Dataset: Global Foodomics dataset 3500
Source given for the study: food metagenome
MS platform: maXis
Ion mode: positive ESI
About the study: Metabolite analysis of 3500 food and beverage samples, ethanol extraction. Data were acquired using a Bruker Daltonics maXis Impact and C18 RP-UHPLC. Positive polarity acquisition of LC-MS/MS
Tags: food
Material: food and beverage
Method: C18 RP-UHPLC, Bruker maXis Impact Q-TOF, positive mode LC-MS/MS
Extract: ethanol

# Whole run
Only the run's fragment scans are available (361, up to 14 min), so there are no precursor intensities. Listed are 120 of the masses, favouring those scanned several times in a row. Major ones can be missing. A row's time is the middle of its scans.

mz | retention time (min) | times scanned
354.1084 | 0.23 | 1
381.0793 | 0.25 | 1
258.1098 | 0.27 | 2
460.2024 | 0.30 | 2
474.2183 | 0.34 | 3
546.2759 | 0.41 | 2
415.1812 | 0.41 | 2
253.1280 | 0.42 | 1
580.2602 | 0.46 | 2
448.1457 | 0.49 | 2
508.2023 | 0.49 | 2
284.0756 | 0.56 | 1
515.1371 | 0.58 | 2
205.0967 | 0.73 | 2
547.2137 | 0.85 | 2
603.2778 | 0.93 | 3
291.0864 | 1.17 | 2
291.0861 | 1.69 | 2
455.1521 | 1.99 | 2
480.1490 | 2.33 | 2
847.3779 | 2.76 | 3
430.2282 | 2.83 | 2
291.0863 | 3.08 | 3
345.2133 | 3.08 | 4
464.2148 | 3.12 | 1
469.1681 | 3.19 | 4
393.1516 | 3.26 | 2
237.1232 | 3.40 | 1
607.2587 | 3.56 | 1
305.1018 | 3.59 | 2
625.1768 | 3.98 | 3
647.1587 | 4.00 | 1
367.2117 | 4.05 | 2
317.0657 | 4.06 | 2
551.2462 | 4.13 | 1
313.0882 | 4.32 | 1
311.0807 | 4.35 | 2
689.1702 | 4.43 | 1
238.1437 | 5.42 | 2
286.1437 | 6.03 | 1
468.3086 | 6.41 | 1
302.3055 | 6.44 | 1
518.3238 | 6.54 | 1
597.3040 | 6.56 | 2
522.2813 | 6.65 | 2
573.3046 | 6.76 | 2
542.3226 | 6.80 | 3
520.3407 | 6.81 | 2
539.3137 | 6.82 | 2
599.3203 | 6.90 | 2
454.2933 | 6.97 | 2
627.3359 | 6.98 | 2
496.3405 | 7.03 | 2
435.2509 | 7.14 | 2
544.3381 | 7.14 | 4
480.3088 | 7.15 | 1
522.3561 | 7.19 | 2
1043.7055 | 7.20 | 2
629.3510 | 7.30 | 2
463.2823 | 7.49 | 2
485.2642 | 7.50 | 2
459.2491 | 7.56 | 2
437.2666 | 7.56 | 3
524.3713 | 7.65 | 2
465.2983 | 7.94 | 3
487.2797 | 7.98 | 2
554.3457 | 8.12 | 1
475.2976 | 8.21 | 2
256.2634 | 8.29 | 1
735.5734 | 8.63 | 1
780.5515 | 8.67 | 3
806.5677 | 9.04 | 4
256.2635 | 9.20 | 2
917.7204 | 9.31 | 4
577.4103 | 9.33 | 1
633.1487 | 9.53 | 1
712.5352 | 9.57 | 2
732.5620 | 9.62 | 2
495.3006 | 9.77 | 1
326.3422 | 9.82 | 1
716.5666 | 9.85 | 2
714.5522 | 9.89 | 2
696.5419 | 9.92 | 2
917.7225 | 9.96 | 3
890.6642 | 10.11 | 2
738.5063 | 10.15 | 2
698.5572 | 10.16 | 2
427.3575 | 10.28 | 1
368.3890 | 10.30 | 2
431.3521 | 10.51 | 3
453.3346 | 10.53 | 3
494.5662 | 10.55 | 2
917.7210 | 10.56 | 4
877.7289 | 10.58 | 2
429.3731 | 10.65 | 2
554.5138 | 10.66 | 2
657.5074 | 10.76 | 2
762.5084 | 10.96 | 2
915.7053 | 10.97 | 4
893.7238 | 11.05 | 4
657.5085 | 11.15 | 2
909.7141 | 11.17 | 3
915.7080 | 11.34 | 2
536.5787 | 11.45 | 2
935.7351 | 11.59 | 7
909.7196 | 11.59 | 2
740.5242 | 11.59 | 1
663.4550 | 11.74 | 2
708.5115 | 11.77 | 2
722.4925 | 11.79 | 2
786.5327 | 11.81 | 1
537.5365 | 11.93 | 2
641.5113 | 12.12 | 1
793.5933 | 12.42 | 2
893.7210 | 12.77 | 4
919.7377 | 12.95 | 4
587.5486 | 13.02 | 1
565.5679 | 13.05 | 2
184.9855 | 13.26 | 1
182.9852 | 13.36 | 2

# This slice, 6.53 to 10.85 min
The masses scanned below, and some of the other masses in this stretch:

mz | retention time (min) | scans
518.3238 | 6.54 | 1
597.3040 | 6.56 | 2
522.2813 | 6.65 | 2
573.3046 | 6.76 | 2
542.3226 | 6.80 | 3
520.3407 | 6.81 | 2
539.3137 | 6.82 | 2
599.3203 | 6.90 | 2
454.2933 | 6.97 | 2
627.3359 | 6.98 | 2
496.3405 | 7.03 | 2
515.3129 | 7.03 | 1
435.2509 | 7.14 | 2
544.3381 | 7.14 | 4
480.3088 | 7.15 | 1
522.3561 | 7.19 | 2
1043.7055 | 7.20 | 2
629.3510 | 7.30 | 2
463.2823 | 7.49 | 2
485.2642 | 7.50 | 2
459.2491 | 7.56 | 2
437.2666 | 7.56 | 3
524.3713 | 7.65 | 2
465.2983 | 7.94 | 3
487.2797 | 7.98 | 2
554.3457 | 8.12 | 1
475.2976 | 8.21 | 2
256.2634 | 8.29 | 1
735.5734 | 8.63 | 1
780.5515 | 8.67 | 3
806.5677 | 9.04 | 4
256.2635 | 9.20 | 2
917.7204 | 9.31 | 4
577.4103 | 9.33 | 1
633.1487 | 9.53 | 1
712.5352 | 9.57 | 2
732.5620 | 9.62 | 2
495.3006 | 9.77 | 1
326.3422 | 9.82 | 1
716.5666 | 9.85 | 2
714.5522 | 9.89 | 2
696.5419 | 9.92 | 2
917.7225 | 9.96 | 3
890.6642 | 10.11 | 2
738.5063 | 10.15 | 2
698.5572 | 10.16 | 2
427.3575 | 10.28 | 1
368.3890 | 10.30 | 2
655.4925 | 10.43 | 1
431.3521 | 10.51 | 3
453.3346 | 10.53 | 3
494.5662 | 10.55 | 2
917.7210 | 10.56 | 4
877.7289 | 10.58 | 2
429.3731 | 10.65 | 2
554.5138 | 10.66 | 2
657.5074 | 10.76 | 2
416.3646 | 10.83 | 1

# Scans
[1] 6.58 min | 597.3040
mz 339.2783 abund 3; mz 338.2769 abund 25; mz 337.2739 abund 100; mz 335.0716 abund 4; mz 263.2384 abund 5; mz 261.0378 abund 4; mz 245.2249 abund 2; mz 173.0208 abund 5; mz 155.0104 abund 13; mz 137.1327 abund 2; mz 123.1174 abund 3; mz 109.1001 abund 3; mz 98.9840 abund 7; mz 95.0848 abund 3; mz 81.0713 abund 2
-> A weak lead: LPI 18:2, C27H49O12P, [M+H]+. Confidence 0.67.
Fragment ions:
- m/z 98.9840 H4O4P+
- m/z 155.0104 C3H8O5P+
- m/z 173.0208 C3H10O6P+
- m/z 263.2384 C18H31O+
- m/z 337.2739 C21H37O3+

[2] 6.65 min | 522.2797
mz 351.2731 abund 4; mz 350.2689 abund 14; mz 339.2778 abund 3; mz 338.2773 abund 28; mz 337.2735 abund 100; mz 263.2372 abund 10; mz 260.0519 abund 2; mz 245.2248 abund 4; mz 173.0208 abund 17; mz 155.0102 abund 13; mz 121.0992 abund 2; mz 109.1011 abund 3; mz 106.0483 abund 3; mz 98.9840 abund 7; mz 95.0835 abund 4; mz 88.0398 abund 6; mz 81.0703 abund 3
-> Likely the lipid LPS 18:2 (C24H44NO9P, [M+H]+). Confidence 0.72.
Fragment ions:
- m/z 88.0398 C3H6NO2+
- m/z 98.9840 H4O4P+
- m/z 155.0102 C3H8O5P+
- m/z 173.0208 C3H10O6P+
- m/z 263.2372 C18H31O+
- m/z 337.2735 C21H37O3+
- m/z 350.2689 C21H36NO3+

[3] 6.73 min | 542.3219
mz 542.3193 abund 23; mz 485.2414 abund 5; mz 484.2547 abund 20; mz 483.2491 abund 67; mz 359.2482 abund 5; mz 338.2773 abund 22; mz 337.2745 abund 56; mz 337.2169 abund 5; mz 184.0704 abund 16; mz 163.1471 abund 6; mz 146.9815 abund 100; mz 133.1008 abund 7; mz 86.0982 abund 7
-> Likely formula C26H50NO7P ([M+Na]+, ion C26H50NNaO7P+). Confidence 0.98. Likely class: Glycerophospholipids.
Fragment ions:
- m/z 133.1008 C10H13+
- m/z 146.9815 C2H5NaO4P+
- m/z 163.1471 C12H19+
- m/z 337.2169 C23H29O2+
- m/z 337.2745 C21H37O3+
- m/z 483.2491 C23H41NaO7P+ (loss of C3H9N)
- m/z 542.3193 C26H50NNaO7P+ precursor

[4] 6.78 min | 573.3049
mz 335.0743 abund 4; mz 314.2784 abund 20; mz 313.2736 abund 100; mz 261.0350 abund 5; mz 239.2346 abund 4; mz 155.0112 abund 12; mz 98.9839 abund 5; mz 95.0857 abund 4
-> Likely the lipid LPI 16:0 (C25H49O12P, [M+H]+). Confidence 0.90.
Fragment ions:
- m/z 98.9839 H4O4P+
- m/z 155.0112 C3H8O5P+
- m/z 313.2736 C19H37O3+
- m/z 335.0743 C9H20O11P+

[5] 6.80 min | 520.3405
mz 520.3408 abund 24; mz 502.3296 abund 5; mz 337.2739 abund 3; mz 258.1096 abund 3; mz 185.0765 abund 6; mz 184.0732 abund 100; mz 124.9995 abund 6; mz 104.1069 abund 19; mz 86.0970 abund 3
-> Elutes with scan 3, and together they fit one molecule, C26H50NO7P, as [M+Na]+ there and [M+H]+ here. lysophosphatidylcholine; LPC 18:2; C26H50NO7P; [M+H]+.
Fragment ions:
- m/z 104.1069 C5H14NO+
- m/z 124.9995 C2H6O4P+
- m/z 184.0732 C5H15NO4P+
- m/z 502.3296 C26H49NO6P+ (loss of H2O)
- m/z 520.3408 C26H51NO7P+ precursor

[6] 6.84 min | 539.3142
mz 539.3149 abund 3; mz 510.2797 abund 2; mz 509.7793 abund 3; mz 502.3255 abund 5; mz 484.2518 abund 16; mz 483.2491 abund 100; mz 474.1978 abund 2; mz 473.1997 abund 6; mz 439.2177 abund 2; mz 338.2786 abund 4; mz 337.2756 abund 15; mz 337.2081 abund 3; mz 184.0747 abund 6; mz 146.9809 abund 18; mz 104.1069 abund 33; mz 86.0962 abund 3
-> Neutral losses: C4H8 to 483.2491. Low-mass fragments fit 104.1069 C5H14NO+.

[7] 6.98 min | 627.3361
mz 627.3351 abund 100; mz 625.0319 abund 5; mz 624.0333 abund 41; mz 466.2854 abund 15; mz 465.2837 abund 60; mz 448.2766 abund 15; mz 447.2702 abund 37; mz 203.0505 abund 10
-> Likely formula C30H52O12 ([M+Na]+, ion C30H52NaO12+). Confidence 0.84.
Fragment ions:
- m/z 447.2702 C24H40NaO6+
- m/z 448.2766 C24H41NaO6+•
- m/z 627.3351 C30H52NaO12+ precursor
Candidates for C30H52O12 [M+Na]+, with the chance of each:
- CCCCCC=CCC=CCCCCCCCC(=O)OCC1(OC2OC(CO)C(O)C(O)C2O)OC(CO)C(O)C1O: 18%
- CCCCCC=CCC=CCCCCCCCC(=O)OC1C(O)C(CO)OC1(CO)OC1OC(CO)C(O)C(O)C1O: 9%
- CCCCCC=CCC=CCCCCCCCC(=O)OCC1OC(OC2(CO)OC(CO)C(O)C2O)C(O)C(O)C1O: 9%
- CCCCCC=CCC=CCCCCCCCC(=O)C1(O)C(O)C(CO)OC(OC2(CO)OC(CO)C(O)C2O)C1O: 4%
- none of these: 60%

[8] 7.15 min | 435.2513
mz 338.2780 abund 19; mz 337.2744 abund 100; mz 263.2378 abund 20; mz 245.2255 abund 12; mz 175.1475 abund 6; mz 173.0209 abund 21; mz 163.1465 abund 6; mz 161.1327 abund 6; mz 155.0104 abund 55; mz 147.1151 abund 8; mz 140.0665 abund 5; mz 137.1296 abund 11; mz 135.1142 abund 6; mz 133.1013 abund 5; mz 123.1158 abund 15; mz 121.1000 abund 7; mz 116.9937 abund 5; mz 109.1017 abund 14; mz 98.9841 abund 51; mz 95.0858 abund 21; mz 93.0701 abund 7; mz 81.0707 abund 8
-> A weak lead: LPA 18:2, C21H39O7P, [M+H]+. Confidence 0.58.
Fragment ions:
- m/z 81.0707 C6H9+
- m/z 93.0701 C7H9+
- m/z 95.0858 C7H11+
- m/z 98.9841 H4O4P+
- m/z 109.1017 C8H13+
- m/z 123.1158 C9H15+
- m/z 133.1013 C10H13+
- m/z 155.0104 C3H8O5P+
- m/z 161.1327 C12H17+
- m/z 173.0209 C3H10O6P+
- m/z 175.1475 C13H19+
- m/z 245.2255 C18H29+
- m/z 263.2378 C18H31O+
- m/z 337.2744 C21H37O3+ (loss of H3PO4)

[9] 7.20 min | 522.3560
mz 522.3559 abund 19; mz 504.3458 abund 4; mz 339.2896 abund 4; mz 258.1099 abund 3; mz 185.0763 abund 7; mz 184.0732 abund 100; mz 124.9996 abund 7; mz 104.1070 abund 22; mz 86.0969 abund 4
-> LPC 18:1, C26H52NO7P, [M+H]+; lysophosphatidylcholine by its class-specific fragments.
Fragment ions:
- m/z 86.0969 C5H12N+
- m/z 104.1070 C5H14NO+
- m/z 124.9996 C2H6O4P+
- m/z 184.0732 C5H15NO4P+
- m/z 339.2896 C21H39O3+
- m/z 504.3458 C26H51NO6P+ (loss of H2O)
- m/z 522.3559 C26H53NO7P+ precursor

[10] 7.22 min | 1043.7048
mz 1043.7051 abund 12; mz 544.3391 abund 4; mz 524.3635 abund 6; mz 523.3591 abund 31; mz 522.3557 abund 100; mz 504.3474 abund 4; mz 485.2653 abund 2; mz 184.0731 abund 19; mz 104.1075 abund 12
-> Comes out with scan 9, and together they fit one molecule, C26H52NO7P, as [M+H]+ there and [2M+H]+ here. That would make the ion C52H105N2O14P2+.

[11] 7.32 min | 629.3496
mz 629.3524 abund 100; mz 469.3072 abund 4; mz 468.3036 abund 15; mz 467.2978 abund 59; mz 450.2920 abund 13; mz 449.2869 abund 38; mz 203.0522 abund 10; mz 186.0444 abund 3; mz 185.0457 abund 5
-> Likely formula C30H54O12 ([M+Na]+, ion C30H54NaO12+). Confidence 0.97.
Fragment ions:
- m/z 203.0522 C6H12NaO6+
- m/z 449.2869 C24H42NaO6+
- m/z 467.2978 C24H44NaO7+
- m/z 629.3524 C30H54NaO12+ precursor
Candidates for C30H54O12 [M+Na]+, with the chance of each:
- CCCCCCCCC=CCCCCCCCC(=O)OCC1OC(CO)(OC2OC(CO)C(O)C(O)C2O)C(O)C1O: 12%
- CCCCCCCCC=CCCCCCCCC(=O)OCC1OC(OC2OC(CO)C(O)C(O)C2O)C(O)C(O)C1O: 6%
- CCCCCCCCC=CCCCCCCCC(=O)OC1C(O)C(CO)OC1(CO)OC1OC(CO)C(O)C(O)C1O: 6%
- CCCCCCCCC=CCCCCCCCC(=O)OCC1OC(OC2(CO)OC(CO)C(O)C2O)C(O)C(O)C1O: 6%
- CCCCCCCCC=CCCCCCCCC(=O)OCC1(OC2OC(CO)C(O)C(O)C2O)OC(CO)C(O)C1O: 4%
- none of these: 66%

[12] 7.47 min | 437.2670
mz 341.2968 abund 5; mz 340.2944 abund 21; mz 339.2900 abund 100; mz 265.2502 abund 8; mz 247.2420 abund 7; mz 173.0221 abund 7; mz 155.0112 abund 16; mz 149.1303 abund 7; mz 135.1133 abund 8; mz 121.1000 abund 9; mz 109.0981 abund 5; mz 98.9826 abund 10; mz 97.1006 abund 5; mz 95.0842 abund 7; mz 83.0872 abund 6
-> Likely formula C21H41O7P ([M+H]+, ion C21H42O7P+). Confidence 0.84. Likely class: Glycerophospholipids. A better scan would help confirm this.
Fragment ions:
- m/z 97.1006 C7H13+
- m/z 155.0112 C3H8O5P+
- m/z 247.2420 C18H31+
- m/z 339.2900 C21H39O3+ (loss of H3PO4)
Candidates for C21H41O7P [M+H]+, with the chance of each:
- CCCCCCC=CCCCCCCCC(=O)OCC(O)COP(=O)(O)OCC (in silico): 15%
- none of these: 85%

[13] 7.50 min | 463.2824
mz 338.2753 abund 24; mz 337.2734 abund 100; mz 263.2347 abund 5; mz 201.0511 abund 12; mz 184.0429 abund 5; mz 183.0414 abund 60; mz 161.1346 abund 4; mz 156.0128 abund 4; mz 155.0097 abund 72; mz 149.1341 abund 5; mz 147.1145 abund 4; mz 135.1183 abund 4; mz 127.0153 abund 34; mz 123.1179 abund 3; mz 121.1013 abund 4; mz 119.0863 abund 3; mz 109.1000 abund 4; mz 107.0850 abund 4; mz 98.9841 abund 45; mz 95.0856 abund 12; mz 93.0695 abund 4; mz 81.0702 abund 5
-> [M+H]+ of C23H43O7P; a weak lead is CCCCCC=CCC=CCCCCCCCC(=O)OCC(O)COP(=O)(O)OCC or something close to it. Confidence 0.52. Likely class: Glycerophospholipids.
Fragment ions:
- m/z 81.0702 C6H9+
- m/z 95.0856 C7H11+
- m/z 98.9841 H4O4P+
- m/z 121.1013 C9H13+
- m/z 127.0153 C2H8O4P+
- m/z 155.0097 C3H8O5P+
- m/z 183.0414 C5H12O5P+
- m/z 201.0511 C5H14O6P+
- m/z 337.2734 C21H37O3+
Candidates for C23H43O7P [M+H]+, with the chance of each:
- CCCCCC=CCC=CCCCCCCCC(=O)OCC(O)COP(=O)(O)OCC: 41%
- CCCCCC=CCC=CCCCCCCCC(=O)OC(CO)COP(=O)(O)OCC (in silico): 5%
- none of these: 54%

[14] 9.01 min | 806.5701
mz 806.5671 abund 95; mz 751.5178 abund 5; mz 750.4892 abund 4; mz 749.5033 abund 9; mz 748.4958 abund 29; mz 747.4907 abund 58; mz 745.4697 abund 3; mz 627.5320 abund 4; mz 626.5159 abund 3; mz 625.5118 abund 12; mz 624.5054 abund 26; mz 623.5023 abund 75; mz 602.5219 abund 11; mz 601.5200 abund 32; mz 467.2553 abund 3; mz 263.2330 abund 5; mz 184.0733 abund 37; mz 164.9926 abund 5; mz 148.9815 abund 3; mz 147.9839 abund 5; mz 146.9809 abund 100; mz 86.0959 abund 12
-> Tentative composition C44H82NNaO8P+. Confidence 0.74. Likely class: Glycerophospholipids.
Fragment ions:
- m/z 86.0959 C5H12N+
- m/z 146.9809 C2H5NaO4P+
- m/z 164.9926 C2H7NaO5P+
- m/z 263.2330 C16H32NaO+
- m/z 601.5200 C39H69O4+
- m/z 747.4907 C41H73NaO8P+ (loss of C3H9N)
- m/z 806.5671 C44H82NNaO8P+ precursor

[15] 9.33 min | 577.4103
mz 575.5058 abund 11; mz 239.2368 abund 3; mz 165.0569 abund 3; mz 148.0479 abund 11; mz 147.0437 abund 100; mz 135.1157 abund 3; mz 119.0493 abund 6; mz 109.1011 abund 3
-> Tentative composition C34H57O7+. Confidence 0.72.
Fragment ions:
- m/z 119.0493 C8H7O+
- m/z 147.0437 C9H7O2+

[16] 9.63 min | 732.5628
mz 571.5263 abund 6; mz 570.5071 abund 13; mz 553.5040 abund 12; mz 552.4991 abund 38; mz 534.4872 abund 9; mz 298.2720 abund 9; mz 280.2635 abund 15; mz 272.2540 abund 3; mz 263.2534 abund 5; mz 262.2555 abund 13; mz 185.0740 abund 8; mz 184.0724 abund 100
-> Neutral losses: C6H10O5 to 570.5071, C6H12O6 to 552.4991.

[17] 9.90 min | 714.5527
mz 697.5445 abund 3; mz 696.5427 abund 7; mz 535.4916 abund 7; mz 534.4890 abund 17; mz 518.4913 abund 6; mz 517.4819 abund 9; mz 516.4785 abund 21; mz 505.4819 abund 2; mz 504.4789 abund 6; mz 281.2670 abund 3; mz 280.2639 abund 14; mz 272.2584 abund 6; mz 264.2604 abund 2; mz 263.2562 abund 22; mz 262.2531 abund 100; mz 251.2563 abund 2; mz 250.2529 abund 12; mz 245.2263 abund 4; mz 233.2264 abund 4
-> A weak lead: HexCer 34:2;O3, C40H75NO9, [M+H]+. Confidence 0.53.
Fragment ions:
- m/z 250.2529 C17H32N+
- m/z 262.2531 C18H32N+
- m/z 272.2584 C16H34NO2+
- m/z 280.2639 C18H34NO+
- m/z 504.4789 C33H62NO2+
- m/z 516.4785 C34H62NO2+
- m/z 518.4913 C34H64NO2+
- m/z 534.4890 C34H64NO3+
- m/z 696.5427 C40H74NO8+ (loss of H2O)

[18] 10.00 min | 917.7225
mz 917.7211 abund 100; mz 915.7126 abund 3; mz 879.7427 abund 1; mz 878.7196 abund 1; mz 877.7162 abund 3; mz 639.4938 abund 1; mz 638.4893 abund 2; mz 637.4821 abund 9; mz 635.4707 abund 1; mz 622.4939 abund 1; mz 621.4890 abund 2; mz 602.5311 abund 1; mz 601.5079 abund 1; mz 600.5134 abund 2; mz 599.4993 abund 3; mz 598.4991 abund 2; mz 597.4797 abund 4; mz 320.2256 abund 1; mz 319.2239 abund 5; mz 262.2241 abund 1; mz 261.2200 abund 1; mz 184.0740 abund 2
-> Tentative composition C57H98NaO7+.
Fragment ions:
- m/z 319.2239 C18H32NaO3+
- m/z 600.5134 C39H68O4+•
- m/z 621.4890 C41H65O4+
- m/z 917.7211 C57H98NaO7+ precursor

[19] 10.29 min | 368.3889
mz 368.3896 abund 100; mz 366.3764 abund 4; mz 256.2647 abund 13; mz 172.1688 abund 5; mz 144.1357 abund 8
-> Likely formula C24H49NO ([M+H]+, ion C24H50NO+). Confidence 0.84. Likely class: Fatty Acyls.
Fragment ions:
- m/z 172.1688 C10H22NO+
- m/z 256.2647 C16H34NO+
- m/z 368.3896 C24H50NO+ precursor
Candidates for C24H49NO [M+H]+, with the chance of each:
- N-octylhexadecanamide, CCCCCCCCCCCCCCCC(=O)NCCCCCCCC: 43%
- 14-methyl-N-octylpentadecanamide, CCCCCCCCNC(=O)CCCCCCCCCCCCC(C)C: 13%
- N-hexadecyloctanamide, CCCCCCCCCCCCCCCCNC(=O)CCCCCCC: 13%
- none of these: 31%

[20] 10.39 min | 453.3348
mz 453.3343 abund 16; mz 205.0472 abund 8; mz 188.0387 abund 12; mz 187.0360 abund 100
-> Tentative composition C28H46NaO3+. Confidence 0.58.
Fragment ions:
- m/z 187.0360 C9H8NaO3+
- m/z 453.3343 C28H46NaO3+ precursor
Candidates for C28H46O3 [M+Na]+, with the chance of each:
- Cc1c(O)cc2c(c1C=O)OC(C)(CCCC(C)CCCC(C)CCCC(C)C)CC2: 11%
- Cc1cc(O)c(C=O)c2c1OC(C)(CCCC(C)CCCC(C)CCCC(C)C)CC2: 10%
- CC(=O)c1c(O)ccc2c1OC(C)(CCCC(C)CCCC(C)CCCC(C)C)CC2: 6%
- CC(=O)c1cc2c(cc1O)OC(C)(CCCC(C)CCCC(C)CCCC(C)C)CC2: 4%
- none of these: 69%

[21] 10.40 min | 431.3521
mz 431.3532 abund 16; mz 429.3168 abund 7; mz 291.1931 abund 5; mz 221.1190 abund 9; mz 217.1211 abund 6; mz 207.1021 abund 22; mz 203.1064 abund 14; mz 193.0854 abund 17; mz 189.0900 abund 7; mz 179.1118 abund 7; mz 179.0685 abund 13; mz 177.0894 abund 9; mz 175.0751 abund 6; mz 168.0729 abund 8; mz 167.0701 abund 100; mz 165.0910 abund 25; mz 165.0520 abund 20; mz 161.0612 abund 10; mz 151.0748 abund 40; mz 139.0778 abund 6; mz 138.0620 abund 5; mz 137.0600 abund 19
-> Likely formula C28H46O3 ([M+H]+, ion C28H47O3+). Confidence 0.71.
Fragment ions:
- m/z 137.0600 C8H9O2+
- m/z 151.0748 C9H11O2+
- m/z 165.0910 C10H13O2+
- m/z 167.0701 C9H11O3+
- m/z 175.0751 C11H11O2+
- m/z 189.0900 C12H13O2+
- m/z 193.0854 C11H13O3+
- m/z 203.1064 C13H15O2+
- m/z 207.1021 C12H15O3+
- m/z 217.1211 C14H17O2+
- m/z 431.3532 C28H47O3+ precursor
Candidates for C28H46O3 [M+H]+, with the chance of each:
- CC1=C(C)C2=C(CCC(C)(CCCC(C)CCCC(C)CCCC(C)C)O2)C(=O)C1=O: 11%
- CC(=CCC1=C(O)C(C)=C(C)C(=O)C1=O)CCCC(C)CCCC(C)CCCC(C)C: 6%
- Cc1c(O)cc2c(c1C)OC(C)(CCCC(C)CCCC(C)CCCC(C)C)CC2=O: 5%
- Cc1c(O)cc2c(c1C=O)OC(C)(CCCC(C)CCCC(C)CCCC(C)C)CC2: 3%
- none of these: 75%

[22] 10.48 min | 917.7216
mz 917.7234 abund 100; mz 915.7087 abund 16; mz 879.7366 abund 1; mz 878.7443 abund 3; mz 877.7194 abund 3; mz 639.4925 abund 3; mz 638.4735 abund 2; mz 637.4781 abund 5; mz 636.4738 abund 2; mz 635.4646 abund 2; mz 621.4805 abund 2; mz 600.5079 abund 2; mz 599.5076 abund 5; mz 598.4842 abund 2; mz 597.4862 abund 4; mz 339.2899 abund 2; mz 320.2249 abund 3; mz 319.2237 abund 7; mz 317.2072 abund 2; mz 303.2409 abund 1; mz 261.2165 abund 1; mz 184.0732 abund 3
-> Tentative composition C57H98NaO7+. Confidence 0.75.
Fragment ions:
- m/z 317.2072 C18H30NaO3+
- m/z 319.2237 C18H32NaO3+
- m/z 339.2899 C21H39O3+
- m/z 639.4925 C39H68NaO5+
- m/z 917.7234 C57H98NaO7+ precursor

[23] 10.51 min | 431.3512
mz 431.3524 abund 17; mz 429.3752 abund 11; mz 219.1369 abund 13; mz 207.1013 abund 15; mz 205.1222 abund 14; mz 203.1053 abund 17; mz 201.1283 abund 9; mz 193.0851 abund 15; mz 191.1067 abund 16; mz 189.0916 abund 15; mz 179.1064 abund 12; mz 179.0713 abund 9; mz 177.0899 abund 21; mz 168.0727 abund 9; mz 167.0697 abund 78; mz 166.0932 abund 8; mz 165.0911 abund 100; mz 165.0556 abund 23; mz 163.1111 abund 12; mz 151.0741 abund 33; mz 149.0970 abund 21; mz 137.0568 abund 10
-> Tentative composition C28H47O3+. A better scan would help confirm this. Confidence 0.70.
Fragment ions:
- m/z 163.1111 C11H15O+
- m/z 165.0911 C10H13O2+
- m/z 167.0697 C9H11O3+
- m/z 177.0899 C11H13O2+
- m/z 179.1064 C11H15O2+
- m/z 189.0916 C12H13O2+
- m/z 191.1067 C12H15O2+
- m/z 193.0851 C11H13O3+
- m/z 201.1283 C14H17O+
- m/z 203.1053 C13H15O2+
- m/z 205.1222 C13H17O2+
- m/z 207.1013 C12H15O3+
- m/z 219.1369 C14H19O2+
- m/z 431.3524 C28H47O3+ precursor
Candidates for C28H46O3 [M+H]+, with the chance of each:
- CC1=C(C)C2=C(CCC(C)(CCCC(C)CCCC(C)CCCC(C)C)O2)C(=O)C1=O: 7%
- CC(=CCC1=C(O)C(C)=C(C)C(=O)C1=O)CCCC(C)CCCC(C)CCCC(C)C: 4%
- Cc1c(O)cc2c(c1C)OC(C)(CCCC(C)CCCC(C)CCCC(C)C)CC2=O: 3%
- none of these: 86%

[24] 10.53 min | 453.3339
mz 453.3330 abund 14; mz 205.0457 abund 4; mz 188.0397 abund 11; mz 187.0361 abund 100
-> Elutes with scan 21, and together they fit one molecule, C28H46O3, as [M+H]+ there and [M+Na]+ here. So this ion is probably C28H46NaO3+.
Fragment ions:
- m/z 187.0361 C9H8NaO3+
- m/z 453.3330 C28H46NaO3+ precursor
Candidates for C28H46O3 [M+Na]+, with the chance of each:
- Cc1c(O)cc2c(c1C=O)OC(C)(CCCC(C)CCCC(C)CCCC(C)C)CC2: 11%
- Cc1cc(O)c(C=O)c2c1OC(C)(CCCC(C)CCCC(C)CCCC(C)C)CC2: 10%
- CC(=O)c1c(O)ccc2c1OC(C)(CCCC(C)CCCC(C)CCCC(C)C)CC2: 6%
- CC(=O)c1cc2c(cc1O)OC(C)(CCCC(C)CCCC(C)CCCC(C)C)CC2: 4%
- none of these: 69%

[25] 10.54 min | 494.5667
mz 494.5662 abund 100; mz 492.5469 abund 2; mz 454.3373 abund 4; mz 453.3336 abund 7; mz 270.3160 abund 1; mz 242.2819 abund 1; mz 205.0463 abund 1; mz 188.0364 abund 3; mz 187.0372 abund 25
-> Tentative composition C34H72N+. A better scan would help confirm this.

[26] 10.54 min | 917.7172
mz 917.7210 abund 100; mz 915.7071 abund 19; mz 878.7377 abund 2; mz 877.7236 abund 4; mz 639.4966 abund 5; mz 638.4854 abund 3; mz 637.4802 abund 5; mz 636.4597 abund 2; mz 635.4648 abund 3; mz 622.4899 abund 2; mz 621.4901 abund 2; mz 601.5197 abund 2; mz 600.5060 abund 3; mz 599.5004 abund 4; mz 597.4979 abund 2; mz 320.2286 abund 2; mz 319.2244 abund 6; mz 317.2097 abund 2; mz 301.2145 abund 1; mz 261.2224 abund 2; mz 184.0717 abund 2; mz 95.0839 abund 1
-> Tentative composition C57H98NaO7+. Confidence 0.75.
Fragment ions:
- m/z 261.2224 C18H29O+
- m/z 319.2244 C18H32NaO3+
- m/z 597.4979 C41H66NaO+
- m/z 621.4901 C41H65O4+
- m/z 622.4899 C39H67NaO4+•
- m/z 638.4854 C39H67NaO5+•
- m/z 917.7210 C57H98NaO7+ precursor

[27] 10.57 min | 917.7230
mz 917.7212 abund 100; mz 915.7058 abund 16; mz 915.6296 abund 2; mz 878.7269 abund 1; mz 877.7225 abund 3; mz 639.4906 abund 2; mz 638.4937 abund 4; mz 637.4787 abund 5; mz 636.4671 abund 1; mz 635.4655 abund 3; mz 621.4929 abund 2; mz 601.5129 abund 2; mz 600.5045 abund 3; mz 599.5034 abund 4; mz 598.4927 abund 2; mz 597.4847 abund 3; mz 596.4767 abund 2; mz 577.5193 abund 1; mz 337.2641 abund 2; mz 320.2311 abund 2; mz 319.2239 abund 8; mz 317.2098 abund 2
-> Tentative composition C57H98NaO7+. Confidence 0.75.
Fragment ions:
- m/z 319.2239 C18H32NaO3+
- m/z 601.5129 C37H70NaO4+
- m/z 638.4937 C41H66O5+•
- m/z 917.7212 C57H98NaO7+ precursor

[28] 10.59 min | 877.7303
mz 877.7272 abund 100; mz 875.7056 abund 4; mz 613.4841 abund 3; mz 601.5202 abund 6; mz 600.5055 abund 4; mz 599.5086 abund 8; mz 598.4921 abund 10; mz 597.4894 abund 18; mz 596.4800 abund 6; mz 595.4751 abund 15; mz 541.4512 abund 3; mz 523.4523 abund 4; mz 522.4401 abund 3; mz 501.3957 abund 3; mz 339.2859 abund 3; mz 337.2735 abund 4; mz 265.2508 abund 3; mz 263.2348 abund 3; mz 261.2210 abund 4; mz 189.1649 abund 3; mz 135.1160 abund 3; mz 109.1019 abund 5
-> Tentative composition C57H97O6+.
Fragment ions:
- m/z 109.1019 C8H13+
- m/z 135.1160 C10H15+
- m/z 261.2210 C18H29O+
- m/z 265.2508 C18H33O+
- m/z 337.2735 C21H37O3+
- m/z 501.3957 C32H53O4+
- m/z 522.4401 C36H58O2+•
- m/z 523.4523 C36H59O2+
- m/z 595.4751 C39H63O4+
- m/z 597.4894 C39H65O4+
- m/z 598.4921 C39H66O4+•
- m/z 601.5202 C39H69O4+
- m/z 613.4841 C39H65O5+
- m/z 877.7272 C57H97O6+ precursor

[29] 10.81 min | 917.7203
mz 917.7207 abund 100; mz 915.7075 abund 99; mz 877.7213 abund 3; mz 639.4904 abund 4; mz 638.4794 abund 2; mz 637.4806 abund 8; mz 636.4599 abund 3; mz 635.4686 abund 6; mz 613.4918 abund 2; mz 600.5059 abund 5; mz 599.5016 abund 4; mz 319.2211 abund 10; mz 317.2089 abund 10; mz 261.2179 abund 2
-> Tentative composition C57H98NaO7+.

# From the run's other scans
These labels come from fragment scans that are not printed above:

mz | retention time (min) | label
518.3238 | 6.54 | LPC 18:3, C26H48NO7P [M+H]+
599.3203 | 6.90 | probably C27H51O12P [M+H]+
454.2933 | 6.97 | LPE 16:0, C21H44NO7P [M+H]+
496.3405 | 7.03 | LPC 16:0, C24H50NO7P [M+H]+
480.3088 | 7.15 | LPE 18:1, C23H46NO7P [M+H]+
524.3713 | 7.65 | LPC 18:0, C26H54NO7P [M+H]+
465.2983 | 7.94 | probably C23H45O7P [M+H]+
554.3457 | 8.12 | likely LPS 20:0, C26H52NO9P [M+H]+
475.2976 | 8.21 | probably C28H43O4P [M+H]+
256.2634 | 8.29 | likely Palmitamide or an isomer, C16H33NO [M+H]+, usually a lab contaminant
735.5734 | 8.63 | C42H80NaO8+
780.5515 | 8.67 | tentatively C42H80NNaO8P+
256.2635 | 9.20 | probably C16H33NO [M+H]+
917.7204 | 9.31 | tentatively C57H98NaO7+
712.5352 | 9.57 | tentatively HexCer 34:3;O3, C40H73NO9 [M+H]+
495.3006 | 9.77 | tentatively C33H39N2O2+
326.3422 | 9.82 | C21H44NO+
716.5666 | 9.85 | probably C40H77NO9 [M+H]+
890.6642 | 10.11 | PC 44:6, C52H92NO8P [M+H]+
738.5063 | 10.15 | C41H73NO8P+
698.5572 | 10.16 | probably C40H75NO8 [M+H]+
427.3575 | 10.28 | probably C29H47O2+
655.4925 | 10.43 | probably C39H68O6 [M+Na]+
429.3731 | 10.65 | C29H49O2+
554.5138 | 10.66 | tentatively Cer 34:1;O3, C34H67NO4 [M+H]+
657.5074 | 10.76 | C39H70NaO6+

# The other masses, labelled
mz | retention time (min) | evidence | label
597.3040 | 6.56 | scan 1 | tentatively LPI 18:2, C27H49O12P [M+H]+
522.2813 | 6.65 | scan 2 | likely LPS 18:2, C24H44NO9P [M+H]+
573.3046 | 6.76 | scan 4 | likely LPI 16:0, C25H49O12P [M+H]+
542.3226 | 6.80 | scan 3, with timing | probably [M+Na]+ of the molecule that gives 520.3407 (LPC 18:2)
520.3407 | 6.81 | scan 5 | LPC 18:2, C26H50NO7P [M+H]+
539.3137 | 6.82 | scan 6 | unassigned
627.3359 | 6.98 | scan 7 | probably C30H52O12 [M+Na]+
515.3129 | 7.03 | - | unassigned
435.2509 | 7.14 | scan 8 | tentatively LPA 18:2, C21H39O7P [M+H]+
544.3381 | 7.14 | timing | probably [M+Na]+ of the molecule that gives 522.3561 (LPC 18:1)
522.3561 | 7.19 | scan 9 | LPC 18:1, C26H52NO7P [M+H]+
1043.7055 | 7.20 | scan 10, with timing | probably [2M+H]+ of the molecule that gives 522.3561 (LPC 18:1)
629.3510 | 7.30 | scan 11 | probably C30H54O12 [M+Na]+
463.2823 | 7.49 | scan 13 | tentatively CCCCCC=CCC=CCCCCCCCC(=O)OCC(O)COP(=O)(O)OCC or an isomer, C23H43O7P [M+H]+
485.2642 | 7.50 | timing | probably [M+Na]+ of the molecule that gives 463.2823 (tentatively CCCCCC=CCC=CCCCCCCCC(=O)OCC(O)COP(=O)(O)OCC or an isomer)
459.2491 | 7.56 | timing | probably [M+Na]+ of the molecule that gives 437.2666 (C21H41O7P)
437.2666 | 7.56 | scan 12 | probably C21H41O7P [M+H]+
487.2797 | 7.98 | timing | probably [M+Na]+ of the molecule that gives 465.2983 (C23H45O7P)
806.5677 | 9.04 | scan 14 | tentatively C44H82NNaO8P+
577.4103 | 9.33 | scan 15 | tentatively C34H57O7+
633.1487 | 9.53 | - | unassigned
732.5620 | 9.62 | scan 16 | unassigned
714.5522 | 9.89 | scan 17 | tentatively HexCer 34:2;O3, C40H75NO9 [M+H]+
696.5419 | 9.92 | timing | probably [M+H-H2O]+ of the molecule that gives 714.5522 (tentatively HexCer 34:2;O3)
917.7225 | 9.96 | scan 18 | tentatively C57H98NaO7+
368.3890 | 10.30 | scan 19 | probably C24H49NO [M+H]+
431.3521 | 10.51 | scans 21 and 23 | probably C28H46O3 [M+H]+
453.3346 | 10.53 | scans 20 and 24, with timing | probably [M+Na]+ of the molecule that gives 431.3521 (C28H46O3)
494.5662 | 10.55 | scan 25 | tentatively C34H72N+
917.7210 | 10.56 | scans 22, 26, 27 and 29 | tentatively C57H98NaO7+
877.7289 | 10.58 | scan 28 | tentatively C57H97O6+
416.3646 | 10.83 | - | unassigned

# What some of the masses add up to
- At 6.81 min, 2 masses probably come from one molecule, LPC 18:2 (C26H50NO7P): 520.3407 [M+H]+ and 542.3226 [M+Na]+.
- At 7.19 min, 3 masses probably come from one molecule, LPC 18:1 (C26H52NO7P): 522.3561 [M+H]+, 544.3381 [M+Na]+ and 1043.7055 [2M+H]+.
- At 7.49 min, 2 masses probably come from one molecule, tentatively CCCCCC=CCC=CCCCCCCCC(=O)OCC(O)COP(=O)(O)OCC or an isomer (C23H43O7P): 463.2823 [M+H]+ and 485.2642 [M+Na]+.
- At 7.56 min, 2 masses probably come from one molecule, C21H41O7P: 437.2666 [M+H]+ and 459.2491 [M+Na]+.
- At 7.94 min, 2 masses probably come from one molecule, C23H45O7P: 465.2983 [M+H]+ and 487.2797 [M+Na]+.
- At 9.89 min, 2 masses probably come from one molecule, tentatively HexCer 34:2;O3 (C40H75NO9): 714.5522 [M+H]+ and 696.5419 [M+H-H2O]+.
- At 10.51 min, 2 masses probably come from one molecule, C28H46O3: 431.3521 [M+H]+ and 453.3346 [M+Na]+.